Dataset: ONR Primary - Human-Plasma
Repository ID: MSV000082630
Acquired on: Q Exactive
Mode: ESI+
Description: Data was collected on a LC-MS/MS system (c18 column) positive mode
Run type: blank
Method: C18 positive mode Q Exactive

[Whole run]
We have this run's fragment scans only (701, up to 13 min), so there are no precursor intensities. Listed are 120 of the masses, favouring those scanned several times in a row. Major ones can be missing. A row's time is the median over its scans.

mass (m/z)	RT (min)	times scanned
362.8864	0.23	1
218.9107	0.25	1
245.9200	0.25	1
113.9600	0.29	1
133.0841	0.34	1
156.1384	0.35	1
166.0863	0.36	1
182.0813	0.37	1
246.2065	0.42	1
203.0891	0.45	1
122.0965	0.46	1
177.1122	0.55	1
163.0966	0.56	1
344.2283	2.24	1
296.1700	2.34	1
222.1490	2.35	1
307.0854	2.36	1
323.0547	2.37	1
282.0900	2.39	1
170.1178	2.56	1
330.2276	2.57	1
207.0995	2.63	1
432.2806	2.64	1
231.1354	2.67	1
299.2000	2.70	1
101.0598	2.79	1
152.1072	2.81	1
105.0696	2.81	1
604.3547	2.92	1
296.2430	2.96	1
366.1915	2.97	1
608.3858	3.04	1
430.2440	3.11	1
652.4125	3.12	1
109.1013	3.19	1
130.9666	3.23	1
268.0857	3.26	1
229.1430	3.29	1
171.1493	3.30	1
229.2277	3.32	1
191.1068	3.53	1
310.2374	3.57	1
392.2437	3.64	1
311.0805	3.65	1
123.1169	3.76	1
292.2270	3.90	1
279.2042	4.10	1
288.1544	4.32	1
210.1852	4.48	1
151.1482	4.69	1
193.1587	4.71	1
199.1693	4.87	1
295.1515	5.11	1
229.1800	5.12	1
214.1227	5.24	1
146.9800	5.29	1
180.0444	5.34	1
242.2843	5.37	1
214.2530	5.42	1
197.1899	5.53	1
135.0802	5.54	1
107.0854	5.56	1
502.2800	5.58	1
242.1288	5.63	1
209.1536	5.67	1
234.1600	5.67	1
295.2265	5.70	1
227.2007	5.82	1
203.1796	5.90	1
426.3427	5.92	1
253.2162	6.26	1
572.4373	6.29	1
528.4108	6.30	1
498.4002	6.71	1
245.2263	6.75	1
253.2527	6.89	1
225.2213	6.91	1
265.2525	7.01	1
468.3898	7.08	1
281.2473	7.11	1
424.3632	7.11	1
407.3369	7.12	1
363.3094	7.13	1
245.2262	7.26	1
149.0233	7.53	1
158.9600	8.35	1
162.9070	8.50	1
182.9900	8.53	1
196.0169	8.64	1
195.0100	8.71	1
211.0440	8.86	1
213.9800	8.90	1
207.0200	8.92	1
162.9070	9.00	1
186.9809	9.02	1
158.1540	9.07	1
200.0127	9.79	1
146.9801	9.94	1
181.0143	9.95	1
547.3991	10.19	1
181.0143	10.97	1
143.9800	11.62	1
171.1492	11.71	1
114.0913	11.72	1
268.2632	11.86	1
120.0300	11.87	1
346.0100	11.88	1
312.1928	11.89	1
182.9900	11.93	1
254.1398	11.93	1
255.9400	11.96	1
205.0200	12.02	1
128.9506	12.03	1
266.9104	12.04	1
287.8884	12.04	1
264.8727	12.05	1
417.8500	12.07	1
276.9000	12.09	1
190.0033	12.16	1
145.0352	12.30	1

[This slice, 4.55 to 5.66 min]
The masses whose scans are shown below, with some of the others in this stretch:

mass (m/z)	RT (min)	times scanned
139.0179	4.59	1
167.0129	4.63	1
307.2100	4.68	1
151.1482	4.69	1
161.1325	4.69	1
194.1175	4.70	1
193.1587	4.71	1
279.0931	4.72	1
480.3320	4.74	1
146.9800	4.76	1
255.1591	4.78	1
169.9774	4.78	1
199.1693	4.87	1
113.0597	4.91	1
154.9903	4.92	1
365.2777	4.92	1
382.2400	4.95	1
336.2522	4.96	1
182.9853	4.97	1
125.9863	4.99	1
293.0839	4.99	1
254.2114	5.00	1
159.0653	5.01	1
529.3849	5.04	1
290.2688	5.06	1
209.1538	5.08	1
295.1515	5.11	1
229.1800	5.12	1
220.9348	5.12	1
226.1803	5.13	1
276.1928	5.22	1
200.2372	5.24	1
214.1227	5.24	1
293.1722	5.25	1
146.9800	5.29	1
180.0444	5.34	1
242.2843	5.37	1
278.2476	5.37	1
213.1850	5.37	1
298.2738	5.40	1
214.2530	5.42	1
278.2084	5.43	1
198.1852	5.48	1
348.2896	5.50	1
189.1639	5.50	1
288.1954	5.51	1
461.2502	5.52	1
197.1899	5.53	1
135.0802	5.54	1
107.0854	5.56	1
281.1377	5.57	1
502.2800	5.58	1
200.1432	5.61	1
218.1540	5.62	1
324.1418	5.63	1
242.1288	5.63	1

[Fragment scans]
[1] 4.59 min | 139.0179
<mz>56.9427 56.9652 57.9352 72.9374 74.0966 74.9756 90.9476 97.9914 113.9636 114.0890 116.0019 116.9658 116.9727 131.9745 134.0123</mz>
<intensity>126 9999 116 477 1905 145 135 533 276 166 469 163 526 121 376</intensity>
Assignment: Likely inorganic or metal-containing ion.

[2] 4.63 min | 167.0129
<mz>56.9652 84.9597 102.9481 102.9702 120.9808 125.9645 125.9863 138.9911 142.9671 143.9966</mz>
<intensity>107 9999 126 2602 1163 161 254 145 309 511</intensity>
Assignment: Likely inorganic or metal-containing ion.

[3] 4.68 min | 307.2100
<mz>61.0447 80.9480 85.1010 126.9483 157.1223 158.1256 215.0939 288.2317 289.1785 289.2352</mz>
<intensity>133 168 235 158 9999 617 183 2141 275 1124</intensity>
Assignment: Likely 2-[2-[2-(2-hydroxyethoxy)ethoxy]ethoxy]ethyl heptanoate, CCCCCCC(=O)OCCOCCOCCOCCO (C15H30O6, [M+H]+).
Structure candidates for C15H30O6 [M+H]+, most likely first:
  2-[2-[2-(2-hydroxyethoxy)ethoxy]ethoxy]ethyl heptanoate, CCCCCCC(=O)OCCOCCOCCOCCO (0.73)
  not listed (0.27)
Peak formulas, by exact mass:
  157.1223 C9H17O2+ (*CCOC(=O)CCCCCC)

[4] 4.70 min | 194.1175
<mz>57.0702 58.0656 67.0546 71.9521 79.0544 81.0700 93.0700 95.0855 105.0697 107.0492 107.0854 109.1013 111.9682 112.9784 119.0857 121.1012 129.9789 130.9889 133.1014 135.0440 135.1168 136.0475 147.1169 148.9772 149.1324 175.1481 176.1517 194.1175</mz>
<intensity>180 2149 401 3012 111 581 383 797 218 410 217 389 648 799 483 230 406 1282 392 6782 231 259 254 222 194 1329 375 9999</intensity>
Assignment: C11H16NO2+; most likely C11H16NO2 as [M]+. No structure assigned.
Structure candidates for C11H16NO2 [M]+, most likely first:
  (4-carboxyphenyl)methyl-trimethylazanium, C[N+](C)(C)Cc1ccc(C(=O)O)cc1 (0.48)
  (3-carboxyphenyl)methyl-trimethylazanium, C[N+](C)(C)Cc1cccc(C(=O)O)c1 (0.03)
  not listed (0.49)
Peak formulas, by exact mass:
  194.1175 C11H16NO2+ precursor
  135.0440 C8H7O2+ (C3H9N lost)
  133.1014 C10H13+ (CH3NO2 lost)
  119.0857 C9H11+ (C2H5NO2 lost)
  109.1013 C8H13+ (C3H3NO2 lost)
  107.0492 C7H7O+ (C4H9NO lost)
  95.0855 C7H11+ (C4H5NO2 lost)
  93.0700 C7H9+
  81.0700 C6H9+
  67.0546 C5H7+
  58.0656 C3H8N+

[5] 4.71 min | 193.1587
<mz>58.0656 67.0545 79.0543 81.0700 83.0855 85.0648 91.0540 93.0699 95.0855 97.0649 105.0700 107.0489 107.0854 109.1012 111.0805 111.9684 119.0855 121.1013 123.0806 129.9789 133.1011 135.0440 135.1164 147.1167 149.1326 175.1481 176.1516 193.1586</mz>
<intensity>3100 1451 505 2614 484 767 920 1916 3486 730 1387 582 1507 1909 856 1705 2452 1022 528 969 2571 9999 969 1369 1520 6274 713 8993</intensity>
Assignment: C13H21O+; most likely C13H20O as [M+H]+. No structure assigned.
Peak formulas, by exact mass:
  193.1586 C13H21O+ precursor
  175.1481 C13H19+ (H2O lost)
  149.1326 C11H17+ (C2H4O lost)
  147.1167 C11H15+ (C2H6O lost)
  135.1164 C10H15+ (C3H6O lost)
  133.1011 C10H13+ (C3H8O lost)
  123.0806 C8H11O+ (C5H10 lost)
  121.1013 C9H13+ (C4H8O lost)
  119.0855 C9H11+ (C4H10O lost)
  111.0805 C7H11O+ (C6H10 lost)
  109.1012 C8H13+ (C5H8O lost)
  107.0854 C8H11+ (C5H10O lost)
  107.0489 C7H7O+ (C6H14 lost)
  105.0700 C8H9+ (C5H12O lost)
  97.0649 C6H9O+ (C7H12 lost)
  95.0855 C7H11+ (C6H10O lost)
  93.0699 C7H9+
  91.0540 C7H7+
  85.0648 C5H9O+
  83.0855 C6H11+
  81.0700 C6H9+
  79.0543 C6H7+
  67.0545 C5H7+

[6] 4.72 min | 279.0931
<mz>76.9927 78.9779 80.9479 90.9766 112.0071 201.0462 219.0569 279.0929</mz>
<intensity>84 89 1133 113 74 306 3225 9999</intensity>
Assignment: Ion formula probably C18H16OP+.

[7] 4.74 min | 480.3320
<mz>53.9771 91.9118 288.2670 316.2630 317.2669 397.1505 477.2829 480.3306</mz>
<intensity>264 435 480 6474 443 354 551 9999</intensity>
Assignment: Ion formula probably C27H46NO6+.
Peak formulas, by exact mass:
  480.3306 C27H46NO6+ precursor
  316.2630 C21H34NO+
  288.2670 C20H34N+

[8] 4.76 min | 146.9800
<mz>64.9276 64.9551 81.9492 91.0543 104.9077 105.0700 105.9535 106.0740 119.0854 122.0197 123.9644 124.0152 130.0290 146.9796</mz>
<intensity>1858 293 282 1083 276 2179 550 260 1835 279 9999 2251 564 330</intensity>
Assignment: Likely inorganic or metal-containing ion. This scan alone may not settle the call.

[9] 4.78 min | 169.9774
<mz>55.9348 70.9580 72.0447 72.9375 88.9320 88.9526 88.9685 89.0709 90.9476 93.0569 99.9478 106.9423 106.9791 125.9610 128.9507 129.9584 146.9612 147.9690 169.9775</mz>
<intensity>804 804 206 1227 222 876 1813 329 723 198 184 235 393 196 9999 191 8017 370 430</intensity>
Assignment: Likely inorganic or metal-containing ion.

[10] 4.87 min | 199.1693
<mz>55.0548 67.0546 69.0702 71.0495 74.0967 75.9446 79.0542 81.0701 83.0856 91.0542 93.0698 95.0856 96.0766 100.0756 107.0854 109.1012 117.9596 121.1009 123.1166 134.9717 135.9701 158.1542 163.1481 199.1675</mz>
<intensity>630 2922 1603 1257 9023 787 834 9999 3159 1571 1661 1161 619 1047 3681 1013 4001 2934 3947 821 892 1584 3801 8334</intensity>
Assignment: Precursor loses 2 H2O to 163.1481. Low-mass fragments fit 158.1542 C9H20NO+, 123.1166 C9H15+, 109.1012 C8H13+, 95.0856 C7H11+, 83.0856 C6H11+, 81.0701 C6H9+, 71.0495 C4H7O+, 69.0702 C5H9+, 67.0546 C5H7+, 55.0548 C4H7+. No formula scored well. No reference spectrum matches.

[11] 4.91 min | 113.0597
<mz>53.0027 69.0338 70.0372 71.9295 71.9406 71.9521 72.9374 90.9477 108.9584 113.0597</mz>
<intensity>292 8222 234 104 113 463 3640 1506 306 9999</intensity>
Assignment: Tentatively (Hydroxyethyl)methacrylate, C=C(C)C(=O)OCCO (C6H10O3, [M+H-H2O]+).
Structure candidates for C6H10O3 [M+H-H2O]+, most likely first:
  (Hydroxyethyl)methacrylate, C=C(C)C(=O)OCCO (0.70)
  not listed (0.30)
Peak formulas, by exact mass:
  113.0597 C6H9O2+ precursor
  69.0338 C4H5O+ (C2H4O lost)

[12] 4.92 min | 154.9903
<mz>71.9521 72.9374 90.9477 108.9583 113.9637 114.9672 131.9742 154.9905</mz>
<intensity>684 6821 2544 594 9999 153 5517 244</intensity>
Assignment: Likely inorganic or metal-containing ion.

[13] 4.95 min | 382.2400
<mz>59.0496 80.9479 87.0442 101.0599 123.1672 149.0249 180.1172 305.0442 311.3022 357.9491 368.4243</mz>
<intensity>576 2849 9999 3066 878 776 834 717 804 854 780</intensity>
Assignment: Low-mass fragments fit 101.0599 C5H9O2+, 87.0442 C4H7O2+, 59.0496 C3H7O+. Tentative formulas, best first: C21H36NO3S+, score 0.14. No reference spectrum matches.

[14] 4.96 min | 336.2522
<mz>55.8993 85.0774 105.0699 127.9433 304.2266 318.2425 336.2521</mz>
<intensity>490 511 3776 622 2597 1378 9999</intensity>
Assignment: Ion formula probably C20H34NO3+. This scan alone may not settle the call.
Peak formulas, by exact mass:
  336.2521 C20H34NO3+ precursor
  318.2425 C20H32NO2+ (H2O lost)
  304.2266 C19H30NO2+ (CH4O lost)
  105.0699 C8H9+

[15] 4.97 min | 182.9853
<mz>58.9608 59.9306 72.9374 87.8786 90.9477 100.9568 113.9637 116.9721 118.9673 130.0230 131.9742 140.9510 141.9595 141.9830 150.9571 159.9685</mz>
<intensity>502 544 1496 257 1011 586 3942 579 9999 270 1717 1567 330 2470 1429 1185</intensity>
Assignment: Likely inorganic or metal-containing ion.

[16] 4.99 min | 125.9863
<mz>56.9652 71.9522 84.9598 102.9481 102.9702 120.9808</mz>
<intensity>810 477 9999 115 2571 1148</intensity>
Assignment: Reads as calcium adduct ion (CaC3H4NO2+).

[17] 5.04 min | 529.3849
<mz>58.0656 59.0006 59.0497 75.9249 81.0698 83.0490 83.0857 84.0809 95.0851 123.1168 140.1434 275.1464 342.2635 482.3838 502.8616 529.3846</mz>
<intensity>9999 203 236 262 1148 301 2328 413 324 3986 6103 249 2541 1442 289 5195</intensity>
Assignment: C28H53N2O7+; most likely C28H52N2O7 as [M+H]+. No structure assigned.
Peak formulas, by exact mass:
  529.3846 C28H53N2O7+ precursor
  342.2635 C19H36NO4+
  140.1434 C9H18N+
  123.1168 C9H15+
  84.0809 C5H10N+
  83.0857 C6H11+
  81.0698 C6H9+
  58.0656 C3H8N+

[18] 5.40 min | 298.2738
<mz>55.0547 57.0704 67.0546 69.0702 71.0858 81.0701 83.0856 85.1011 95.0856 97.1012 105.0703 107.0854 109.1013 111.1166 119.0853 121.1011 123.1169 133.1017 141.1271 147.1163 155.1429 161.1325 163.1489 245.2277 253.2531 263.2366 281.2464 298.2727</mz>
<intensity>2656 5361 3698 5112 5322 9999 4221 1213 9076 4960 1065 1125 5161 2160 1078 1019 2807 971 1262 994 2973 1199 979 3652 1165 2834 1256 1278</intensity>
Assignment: Ion formula C18H36NO2+; adduct and structure open.
Peak formulas, by exact mass:
  298.2727 C18H36NO2+ precursor
  281.2464 C18H33O2+ (NH3 lost)
  263.2366 C18H31O+ (H2O + NH3 lost)
  253.2531 C17H33O+ (CH3NO lost)
  245.2277 C18H29+ (2 H2O + NH3 lost)
  163.1489 C12H19+
  161.1325 C12H17+
  155.1429 C10H19O+
  147.1163 C11H15+
  141.1271 C9H17O+
  133.1017 C10H13+
  123.1169 C9H15+
  121.1011 C9H13+
  119.0853 C9H11+
  111.1166 C8H15+
  109.1013 C8H13+
  107.0854 C8H11+
  105.0703 C8H9+
  97.1012 C7H13+
  95.0856 C7H11+
  85.1011 C6H13+
  83.0856 C6H11+
  81.0701 C6H9+
  71.0858 C5H11+
  69.0702 C5H9+
  67.0546 C5H7+
  57.0704 C4H9+
  55.0547 C4H7+

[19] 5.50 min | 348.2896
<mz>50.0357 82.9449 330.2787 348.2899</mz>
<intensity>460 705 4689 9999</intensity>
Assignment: Ion formula C22H38NO2+; adduct and structure open.
Peak formulas, by exact mass:
  348.2899 C22H38NO2+ precursor
  330.2787 C22H36NO+ (H2O lost)

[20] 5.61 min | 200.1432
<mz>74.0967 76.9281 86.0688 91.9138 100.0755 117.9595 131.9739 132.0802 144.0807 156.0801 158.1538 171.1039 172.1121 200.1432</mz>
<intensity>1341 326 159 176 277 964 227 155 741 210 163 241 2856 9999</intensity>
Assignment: Ion formula C14H18N+; adduct and structure open.
Peak formulas, by exact mass:
  200.1432 C14H18N+ precursor
  172.1121 C12H14N+ (C2H4 lost)
  156.0801 C11H10N+ (C3H8 lost)
  144.0807 C10H10N+ (C4H8 lost)
  132.0802 C9H10N+ (C5H8 lost)
  74.0967 C4H12N+

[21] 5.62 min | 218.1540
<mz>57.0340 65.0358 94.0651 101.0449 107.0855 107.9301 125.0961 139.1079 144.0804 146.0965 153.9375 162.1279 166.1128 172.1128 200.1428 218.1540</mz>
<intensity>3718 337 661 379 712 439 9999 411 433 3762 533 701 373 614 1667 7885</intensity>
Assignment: C14H20NO+; most likely C14H19NO as [M+H]+. No structure assigned.
Peak formulas, by exact mass:
  218.1540 C14H20NO+ precursor
  200.1428 C14H18N+ (H2O lost)
  172.1128 C12H14N+ (C2H6O lost)
  162.1279 C11H16N+ (C3H4O lost)
  146.0965 C10H12N+ (C4H8O lost)
  144.0804 C10H10N+ (C4H10O lost)
  125.0961 C8H13O+ (C6H7N lost)
  107.0855 C8H11+
  94.0651 C6H8N+
  57.0340 C3H5O+

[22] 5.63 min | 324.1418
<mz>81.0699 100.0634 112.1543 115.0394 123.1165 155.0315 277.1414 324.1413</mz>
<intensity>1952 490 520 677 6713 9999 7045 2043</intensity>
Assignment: C14H23NNaO6+; most likely C14H23NO6 as [M+Na]+. No structure assigned.
Peak formulas, by exact mass:
  324.1413 C14H23NNaO6+ precursor
  155.0315 C5H8NaO4+
  123.1165 C9H15+
  115.0394 C5H7O3+
  81.0699 C6H9+

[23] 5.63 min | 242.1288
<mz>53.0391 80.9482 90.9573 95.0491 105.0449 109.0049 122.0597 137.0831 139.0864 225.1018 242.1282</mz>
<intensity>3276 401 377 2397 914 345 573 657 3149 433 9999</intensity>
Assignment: C14H16N3O+; most likely C14H15N3O as [M+H]+. No structure assigned.
Peak formulas, by exact mass:
  242.1282 C14H16N3O+ precursor
  225.1018 C14H13N2O+ (NH3 lost)
  139.0864 C7H11N2O+
  137.0831 C8H11NO+•
  122.0597 C7H8NO+
  105.0449 C6H5N2+
  95.0491 C6H7O+
  53.0391 C4H5+

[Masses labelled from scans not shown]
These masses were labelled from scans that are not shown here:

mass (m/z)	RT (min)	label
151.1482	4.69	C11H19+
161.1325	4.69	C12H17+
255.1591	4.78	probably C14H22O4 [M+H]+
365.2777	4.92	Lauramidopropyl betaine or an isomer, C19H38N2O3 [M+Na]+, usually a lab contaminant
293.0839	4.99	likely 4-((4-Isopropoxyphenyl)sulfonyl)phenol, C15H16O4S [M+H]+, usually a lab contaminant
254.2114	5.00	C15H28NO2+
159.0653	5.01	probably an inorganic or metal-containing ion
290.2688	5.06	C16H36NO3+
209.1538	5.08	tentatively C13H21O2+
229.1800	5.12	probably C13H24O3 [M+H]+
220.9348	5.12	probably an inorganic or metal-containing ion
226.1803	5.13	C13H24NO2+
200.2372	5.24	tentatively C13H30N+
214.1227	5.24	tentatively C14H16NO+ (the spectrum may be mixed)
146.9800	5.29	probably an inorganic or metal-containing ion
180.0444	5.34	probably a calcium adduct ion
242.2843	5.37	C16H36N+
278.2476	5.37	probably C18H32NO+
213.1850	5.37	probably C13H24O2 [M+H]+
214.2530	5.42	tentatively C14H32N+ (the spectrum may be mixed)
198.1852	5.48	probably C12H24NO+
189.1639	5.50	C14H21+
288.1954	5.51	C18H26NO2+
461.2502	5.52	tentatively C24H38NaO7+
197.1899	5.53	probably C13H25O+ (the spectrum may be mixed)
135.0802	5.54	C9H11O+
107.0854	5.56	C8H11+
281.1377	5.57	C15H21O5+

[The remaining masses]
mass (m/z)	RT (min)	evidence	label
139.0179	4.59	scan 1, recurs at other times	probably an inorganic or metal-containing ion (perhaps background, or a peak's tail)
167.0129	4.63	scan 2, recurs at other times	probably an inorganic or metal-containing ion (perhaps background, or a peak's tail)
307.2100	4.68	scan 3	likely 2-[2-[2-(2-hydroxyethoxy)ethoxy]ethoxy]ethyl heptanoate, C15H30O6 [M+H]+, usually a lab contaminant
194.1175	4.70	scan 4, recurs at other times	probably C11H16NO2 [M]+ (perhaps background, or a peak's tail)
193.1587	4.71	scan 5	probably C13H20O [M+H]+
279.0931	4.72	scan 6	tentatively C18H16OP+
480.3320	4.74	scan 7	tentatively C27H46NO6+
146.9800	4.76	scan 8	probably an inorganic or metal-containing ion
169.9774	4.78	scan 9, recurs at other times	probably an inorganic or metal-containing ion (perhaps background, or a peak's tail)
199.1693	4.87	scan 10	not assigned
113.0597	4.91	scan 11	tentatively (Hydroxyethyl)methacrylate, C6H10O3 [M+H-H2O]+, usually a lab contaminant
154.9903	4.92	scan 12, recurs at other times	probably an inorganic or metal-containing ion (perhaps background, or a peak's tail)
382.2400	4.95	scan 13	not assigned
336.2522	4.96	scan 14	tentatively C20H34NO3+
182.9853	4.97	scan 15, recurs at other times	probably an inorganic or metal-containing ion (perhaps background, or a peak's tail)
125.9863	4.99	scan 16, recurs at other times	probably a calcium adduct ion (perhaps background, or a peak's tail)
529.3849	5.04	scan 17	probably C28H52N2O7 [M+H]+
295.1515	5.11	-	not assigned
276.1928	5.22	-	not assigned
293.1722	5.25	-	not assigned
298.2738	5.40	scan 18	C18H36NO2+
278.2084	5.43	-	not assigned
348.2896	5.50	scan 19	C22H38NO2+
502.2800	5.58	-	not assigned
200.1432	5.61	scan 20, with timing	probably [M+H-H2O]+ of the molecule that gives 218.1540 (C14H19NO)
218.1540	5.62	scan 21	probably C14H19NO [M+H]+
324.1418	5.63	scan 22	probably C14H23NO6 [M+Na]+
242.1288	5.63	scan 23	probably C14H15N3O [M+H]+

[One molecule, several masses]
- At 5.62 min, 2 masses probably come from one molecule, C14H19NO: 218.1540 [M+H]+ and 200.1432 [M+H-H2O]+.